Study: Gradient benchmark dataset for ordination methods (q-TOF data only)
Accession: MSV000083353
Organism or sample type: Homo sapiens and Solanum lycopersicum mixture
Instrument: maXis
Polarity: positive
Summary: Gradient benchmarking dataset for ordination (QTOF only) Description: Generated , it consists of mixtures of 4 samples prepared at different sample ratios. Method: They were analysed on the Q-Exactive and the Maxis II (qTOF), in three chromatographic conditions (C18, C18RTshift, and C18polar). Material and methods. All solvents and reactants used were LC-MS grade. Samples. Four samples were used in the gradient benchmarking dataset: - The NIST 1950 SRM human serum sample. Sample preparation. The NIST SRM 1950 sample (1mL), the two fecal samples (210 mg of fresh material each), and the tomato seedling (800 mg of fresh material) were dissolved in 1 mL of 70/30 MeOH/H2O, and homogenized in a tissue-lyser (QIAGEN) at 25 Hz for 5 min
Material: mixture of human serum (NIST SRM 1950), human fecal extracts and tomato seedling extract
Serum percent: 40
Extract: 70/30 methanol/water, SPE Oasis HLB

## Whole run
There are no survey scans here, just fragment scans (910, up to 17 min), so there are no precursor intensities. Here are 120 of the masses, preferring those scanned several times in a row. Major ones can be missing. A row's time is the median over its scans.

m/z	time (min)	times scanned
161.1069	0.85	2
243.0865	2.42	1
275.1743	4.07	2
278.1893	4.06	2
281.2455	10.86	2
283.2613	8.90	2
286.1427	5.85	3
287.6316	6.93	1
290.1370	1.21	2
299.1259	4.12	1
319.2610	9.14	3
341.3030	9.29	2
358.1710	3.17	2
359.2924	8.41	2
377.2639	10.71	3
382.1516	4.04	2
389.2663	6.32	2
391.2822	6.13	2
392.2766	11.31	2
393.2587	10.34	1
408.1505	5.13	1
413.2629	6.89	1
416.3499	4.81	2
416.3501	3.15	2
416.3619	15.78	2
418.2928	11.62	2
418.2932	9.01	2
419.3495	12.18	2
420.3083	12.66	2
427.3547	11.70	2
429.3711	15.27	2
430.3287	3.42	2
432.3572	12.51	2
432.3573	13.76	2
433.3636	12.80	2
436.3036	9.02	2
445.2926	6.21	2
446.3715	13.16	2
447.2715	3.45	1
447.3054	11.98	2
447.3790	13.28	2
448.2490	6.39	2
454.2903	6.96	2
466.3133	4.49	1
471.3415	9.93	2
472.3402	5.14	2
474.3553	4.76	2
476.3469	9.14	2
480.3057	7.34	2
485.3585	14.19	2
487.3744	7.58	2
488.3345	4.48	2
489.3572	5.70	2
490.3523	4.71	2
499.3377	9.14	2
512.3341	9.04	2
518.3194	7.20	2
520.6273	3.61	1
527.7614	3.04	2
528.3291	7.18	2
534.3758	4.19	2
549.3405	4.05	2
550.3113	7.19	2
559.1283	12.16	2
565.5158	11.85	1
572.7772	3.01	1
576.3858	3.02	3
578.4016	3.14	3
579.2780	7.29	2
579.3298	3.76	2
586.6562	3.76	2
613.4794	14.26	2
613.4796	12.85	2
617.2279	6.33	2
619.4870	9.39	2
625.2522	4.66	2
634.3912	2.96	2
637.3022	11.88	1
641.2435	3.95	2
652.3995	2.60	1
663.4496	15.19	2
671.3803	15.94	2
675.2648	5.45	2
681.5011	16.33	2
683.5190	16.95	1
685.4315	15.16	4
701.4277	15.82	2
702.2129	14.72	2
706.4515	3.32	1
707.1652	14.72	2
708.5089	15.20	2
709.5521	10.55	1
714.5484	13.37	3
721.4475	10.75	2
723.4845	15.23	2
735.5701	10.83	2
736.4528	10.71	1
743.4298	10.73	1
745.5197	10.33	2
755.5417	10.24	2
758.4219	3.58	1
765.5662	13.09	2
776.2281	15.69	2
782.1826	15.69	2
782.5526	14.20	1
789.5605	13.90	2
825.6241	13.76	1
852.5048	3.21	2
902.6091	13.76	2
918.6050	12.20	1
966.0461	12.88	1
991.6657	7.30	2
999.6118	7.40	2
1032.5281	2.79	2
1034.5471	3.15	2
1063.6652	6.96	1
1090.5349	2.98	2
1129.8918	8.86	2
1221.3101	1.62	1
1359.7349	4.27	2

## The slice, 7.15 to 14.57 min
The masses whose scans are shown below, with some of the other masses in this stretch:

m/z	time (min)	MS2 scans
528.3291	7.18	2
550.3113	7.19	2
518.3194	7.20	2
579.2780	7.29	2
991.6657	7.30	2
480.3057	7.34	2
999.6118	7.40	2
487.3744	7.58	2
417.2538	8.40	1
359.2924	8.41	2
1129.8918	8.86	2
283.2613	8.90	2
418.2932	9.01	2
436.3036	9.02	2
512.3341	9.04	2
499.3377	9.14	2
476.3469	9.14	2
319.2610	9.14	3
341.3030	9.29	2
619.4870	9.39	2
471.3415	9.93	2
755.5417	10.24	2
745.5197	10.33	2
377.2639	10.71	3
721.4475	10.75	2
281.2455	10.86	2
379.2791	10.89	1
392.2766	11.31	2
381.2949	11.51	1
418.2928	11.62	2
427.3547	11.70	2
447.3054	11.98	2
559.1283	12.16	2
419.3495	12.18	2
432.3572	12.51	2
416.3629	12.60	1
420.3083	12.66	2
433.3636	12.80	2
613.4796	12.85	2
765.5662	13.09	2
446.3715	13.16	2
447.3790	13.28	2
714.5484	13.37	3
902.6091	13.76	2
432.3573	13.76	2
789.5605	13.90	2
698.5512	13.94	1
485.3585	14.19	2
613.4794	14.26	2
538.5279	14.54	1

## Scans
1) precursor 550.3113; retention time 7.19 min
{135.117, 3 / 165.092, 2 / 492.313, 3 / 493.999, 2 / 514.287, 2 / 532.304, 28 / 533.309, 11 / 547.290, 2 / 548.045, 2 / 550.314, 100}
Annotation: Ion C31H45NNaO6+, likely [M+Na]+ of C31H45NO6; structure open.
Peak formulas, by exact mass: 135.117: C10H15+; 532.304: C31H43NNaO5+ loss of H2O; 550.314: C31H45NNaO6+ precursor

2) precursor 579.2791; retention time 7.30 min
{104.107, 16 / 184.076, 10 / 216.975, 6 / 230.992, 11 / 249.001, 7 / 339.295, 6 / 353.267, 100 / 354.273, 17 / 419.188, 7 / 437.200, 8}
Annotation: A weak lead: SQMG 16:0, C25H48O11S, [M+Na]+.
Peak formulas, by exact mass: 419.188: C17H32NaO10+ loss of C8H16OS

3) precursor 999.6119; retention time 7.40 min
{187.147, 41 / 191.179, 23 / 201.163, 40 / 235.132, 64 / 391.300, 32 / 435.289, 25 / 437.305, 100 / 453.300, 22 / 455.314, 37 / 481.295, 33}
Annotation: Formula: undetermined. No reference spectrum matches.

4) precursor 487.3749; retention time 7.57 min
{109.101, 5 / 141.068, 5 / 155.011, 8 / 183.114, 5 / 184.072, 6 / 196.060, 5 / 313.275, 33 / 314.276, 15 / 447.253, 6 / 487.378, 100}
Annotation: Best ion formula, uncertain: C29H52NaO4+. Another ion of the same compound would help confirm this.

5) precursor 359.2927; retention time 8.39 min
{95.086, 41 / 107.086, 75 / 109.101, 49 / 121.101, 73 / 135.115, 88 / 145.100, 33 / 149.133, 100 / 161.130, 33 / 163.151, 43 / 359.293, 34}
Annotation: Tentatively Lithocholic acid, CC(CCC(=O)O)C1CCC2C3CCC4CC(O)CCC4(C)C3CCC12C or a related isomer (C24H40O3, [M+H-H2O]+). Class: Steroids and steroid derivatives.
Chance of each structure for C24H40O3 [M+H-H2O]+: Lithocholic acid, CC(CCC(=O)O)C1CCC2C3CCC4CC(O)CCC4(C)C3CCC12C (0.47); CC(CCC(=O)O)C1CCC2C3CCC4CCCC(O)C4(C)C3CCC12C (0.04); CC(CCC1CCC2C3CCC4CC(O)CCC4(C)C3CCC12C)C(=O)O (0.03); something else (0.46)
Peak formulas, by exact mass: 95.086: C7H11+; 107.086: C8H11+; 109.101: C8H13+; 121.101: C9H13+; 149.133: C11H17+; 359.293: C24H39O2+ precursor

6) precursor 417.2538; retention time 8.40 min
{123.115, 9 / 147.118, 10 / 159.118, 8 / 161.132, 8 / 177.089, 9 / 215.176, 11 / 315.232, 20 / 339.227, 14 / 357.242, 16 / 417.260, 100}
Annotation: Fragments with one fitting formula: 161.132 C12H17+. Formula: undetermined. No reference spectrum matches.

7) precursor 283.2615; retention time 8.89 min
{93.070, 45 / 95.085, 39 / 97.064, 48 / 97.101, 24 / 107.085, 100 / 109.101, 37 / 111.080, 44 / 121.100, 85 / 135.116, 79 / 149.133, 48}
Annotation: Ion C18H35O2+, likely [M+H]+ of C18H34O2; structure open. Class: Fatty Acyls.
Peak formulas, by exact mass: 93.070: C7H9+; 95.085: C7H11+ loss of C11H24O2; 97.064: C6H9O+ loss of C12H26O; 97.101: C7H13+ loss of C11H22O2; 107.085: C8H11+; 109.101: C8H13+ loss of C10H22O2; 111.080: C7H11O+ loss of C11H24O; 149.133: C11H17+

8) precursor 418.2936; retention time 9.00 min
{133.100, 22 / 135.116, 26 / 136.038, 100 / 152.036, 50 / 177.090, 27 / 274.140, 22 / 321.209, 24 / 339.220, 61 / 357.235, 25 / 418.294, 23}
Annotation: Best ion formula, uncertain: C25H40NO4+. Much of the strong signal is not assigned to this ion.

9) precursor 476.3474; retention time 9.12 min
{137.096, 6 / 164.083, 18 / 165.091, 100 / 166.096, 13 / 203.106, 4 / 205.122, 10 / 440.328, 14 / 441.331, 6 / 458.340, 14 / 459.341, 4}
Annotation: Losses from the precursor: H2O to 458.340, 2 H2O to 440.328. Candidate ion formulas, none certain: C30H47NNaO2+ 0.09. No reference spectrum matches.

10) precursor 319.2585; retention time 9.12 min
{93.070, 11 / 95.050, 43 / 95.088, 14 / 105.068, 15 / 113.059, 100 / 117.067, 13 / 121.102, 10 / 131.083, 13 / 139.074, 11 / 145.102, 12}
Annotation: Likely the lipid FA 18:1 methyl ester (C19H36O2, [M+Na]+). Another ion of the same compound would help confirm this.
Peak formulas, by exact mass: 93.070: C7H9+; 95.050: C6H7O+; 113.059: C6H9O2+; 121.102: C9H13+; 139.074: C6H12NaO2+ loss of C13H24

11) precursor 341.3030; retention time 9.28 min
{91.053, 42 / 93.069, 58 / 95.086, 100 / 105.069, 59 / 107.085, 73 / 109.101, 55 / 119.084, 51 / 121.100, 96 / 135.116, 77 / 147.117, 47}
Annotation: The ion is C21H41O3+. A better scan would help confirm this.

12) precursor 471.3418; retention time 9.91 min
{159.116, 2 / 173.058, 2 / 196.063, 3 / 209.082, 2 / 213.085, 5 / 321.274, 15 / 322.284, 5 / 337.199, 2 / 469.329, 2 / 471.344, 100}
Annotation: Best ion formula, uncertain: C30H47O4+. A better scan would help confirm this.

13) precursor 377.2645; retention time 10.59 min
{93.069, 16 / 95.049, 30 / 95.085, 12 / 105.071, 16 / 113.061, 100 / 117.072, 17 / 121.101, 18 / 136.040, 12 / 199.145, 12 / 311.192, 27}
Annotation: Best ion formula, uncertain: C23H37O4+. A better scan would help confirm this.

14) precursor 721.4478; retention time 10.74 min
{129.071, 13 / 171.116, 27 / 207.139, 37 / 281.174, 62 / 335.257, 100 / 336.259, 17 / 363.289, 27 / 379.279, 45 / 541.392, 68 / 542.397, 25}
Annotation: Formula: undetermined. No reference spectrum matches.

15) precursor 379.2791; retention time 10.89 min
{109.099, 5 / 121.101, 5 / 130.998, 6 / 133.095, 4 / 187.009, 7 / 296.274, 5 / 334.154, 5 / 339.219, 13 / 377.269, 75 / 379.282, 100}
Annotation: The ion is C21H40NaO4+. Another ion of the same compound would help confirm this.

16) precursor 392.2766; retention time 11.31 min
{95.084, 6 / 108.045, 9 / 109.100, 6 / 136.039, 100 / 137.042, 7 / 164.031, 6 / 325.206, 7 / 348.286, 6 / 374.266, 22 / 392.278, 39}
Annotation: Best ion formula, uncertain: C23H38NO4+. A better scan would help confirm this.
Peak formulas, by exact mass: 108.045: C6H6NO+; 136.039: C7H6NO2+; 392.278: C23H38NO4+ precursor

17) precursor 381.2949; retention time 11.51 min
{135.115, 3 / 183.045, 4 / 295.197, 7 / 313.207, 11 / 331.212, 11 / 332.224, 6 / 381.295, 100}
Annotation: The ion is C21H42NaO4+. Another ion of the same compound would help confirm this.

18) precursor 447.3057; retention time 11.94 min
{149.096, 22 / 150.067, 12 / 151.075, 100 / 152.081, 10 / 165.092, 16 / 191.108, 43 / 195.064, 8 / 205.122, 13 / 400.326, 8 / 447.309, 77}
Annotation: Best ion formula, uncertain: C25H44NaO5+. Another ion of the same compound would help confirm this.
Peak formulas, by exact mass: 149.096: C10H13O+; 150.067: C9H10O2+•; 151.075: C9H11O2+; 195.064: C10H11O4+; 205.122: C13H17O2+; 447.309: C25H44NaO5+ precursor

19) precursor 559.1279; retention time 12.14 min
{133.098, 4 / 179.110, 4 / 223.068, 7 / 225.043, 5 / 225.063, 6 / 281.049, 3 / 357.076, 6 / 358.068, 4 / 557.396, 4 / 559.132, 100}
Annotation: Likely siloxane background ion. A better scan would help confirm this.

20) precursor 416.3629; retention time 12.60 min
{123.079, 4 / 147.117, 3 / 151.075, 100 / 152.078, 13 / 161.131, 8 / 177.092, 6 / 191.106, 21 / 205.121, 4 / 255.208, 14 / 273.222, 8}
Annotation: Candidate ion formulas, none certain: C24H51NO2P+ 0.17. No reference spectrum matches.

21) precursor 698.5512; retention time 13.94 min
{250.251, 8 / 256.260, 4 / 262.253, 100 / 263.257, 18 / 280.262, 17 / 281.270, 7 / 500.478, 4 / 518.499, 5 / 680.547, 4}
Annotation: A weak lead: HexCer 34:2;O2, C40H75NO8, [M+H]+. A better scan would help confirm this.
Peak formulas, by exact mass: 262.253: C18H32N+

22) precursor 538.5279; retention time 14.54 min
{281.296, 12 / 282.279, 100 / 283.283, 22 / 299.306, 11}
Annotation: Candidate ion formulas, none certain: C33H68N3O2+ 0.30. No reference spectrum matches.

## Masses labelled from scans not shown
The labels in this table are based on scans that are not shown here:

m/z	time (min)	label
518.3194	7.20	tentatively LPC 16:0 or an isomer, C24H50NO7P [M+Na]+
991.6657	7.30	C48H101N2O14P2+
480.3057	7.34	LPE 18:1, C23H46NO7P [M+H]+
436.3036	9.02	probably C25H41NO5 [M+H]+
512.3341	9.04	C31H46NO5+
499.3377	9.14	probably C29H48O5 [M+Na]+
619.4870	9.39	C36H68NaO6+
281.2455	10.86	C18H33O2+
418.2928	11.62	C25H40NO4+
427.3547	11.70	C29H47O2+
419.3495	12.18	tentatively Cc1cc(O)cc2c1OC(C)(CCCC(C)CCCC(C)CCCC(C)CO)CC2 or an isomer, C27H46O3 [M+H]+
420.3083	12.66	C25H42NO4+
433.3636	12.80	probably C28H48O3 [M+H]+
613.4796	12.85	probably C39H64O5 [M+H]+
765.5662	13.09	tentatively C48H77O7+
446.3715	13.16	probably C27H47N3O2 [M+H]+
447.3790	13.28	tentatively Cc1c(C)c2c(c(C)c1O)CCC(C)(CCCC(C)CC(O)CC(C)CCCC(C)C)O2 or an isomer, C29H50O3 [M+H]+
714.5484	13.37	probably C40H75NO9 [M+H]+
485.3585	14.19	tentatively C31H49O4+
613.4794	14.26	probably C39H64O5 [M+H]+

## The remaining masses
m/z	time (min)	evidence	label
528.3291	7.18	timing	probably [M+H]+ of the molecule that gives 550.3113 (C31H45NO6)
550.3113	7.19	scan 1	probably C31H45NO6 [M+Na]+
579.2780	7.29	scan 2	tentatively SQMG 16:0, C25H48O11S [M+Na]+
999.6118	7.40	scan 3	unlabelled
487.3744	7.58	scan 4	tentatively C29H52NaO4+
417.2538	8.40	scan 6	unlabelled
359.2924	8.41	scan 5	tentatively Lithocholic acid or an isomer, C24H40O3 [M+H-H2O]+
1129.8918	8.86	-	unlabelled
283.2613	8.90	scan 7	probably C18H34O2 [M+H]+
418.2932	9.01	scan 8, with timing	probably [M+H-H2O]+ of the molecule that gives 436.3036 (C25H41NO5)
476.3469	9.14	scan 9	unlabelled
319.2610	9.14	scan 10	likely FA 18:1 methyl ester, C19H36O2 [M+Na]+
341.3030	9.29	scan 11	probably C21H41O3+
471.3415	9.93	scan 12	tentatively C30H47O4+
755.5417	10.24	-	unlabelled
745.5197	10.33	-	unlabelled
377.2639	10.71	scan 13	tentatively C23H37O4+
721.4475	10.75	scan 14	unlabelled
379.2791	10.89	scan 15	probably C21H40NaO4+
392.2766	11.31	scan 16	tentatively C23H38NO4+
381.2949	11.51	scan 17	probably C21H42NaO4+
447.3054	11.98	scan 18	tentatively C25H44NaO5+
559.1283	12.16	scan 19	probably a siloxane background ion
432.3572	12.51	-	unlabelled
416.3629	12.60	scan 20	unlabelled
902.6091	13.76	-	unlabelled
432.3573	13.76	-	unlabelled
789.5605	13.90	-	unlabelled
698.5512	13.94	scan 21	tentatively HexCer 34:2;O2, C40H75NO8 [M+H]+
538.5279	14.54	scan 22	unlabelled

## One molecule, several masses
- At 7.19 min, 2 masses probably come from one molecule, C31H45NO6: 550.3113 [M+Na]+ and 528.3291 [M+H]+.
- At 9.02 min, 2 masses probably come from one molecule, C25H41NO5: 436.3036 [M+H]+ and 418.2932 [M+H-H2O]+.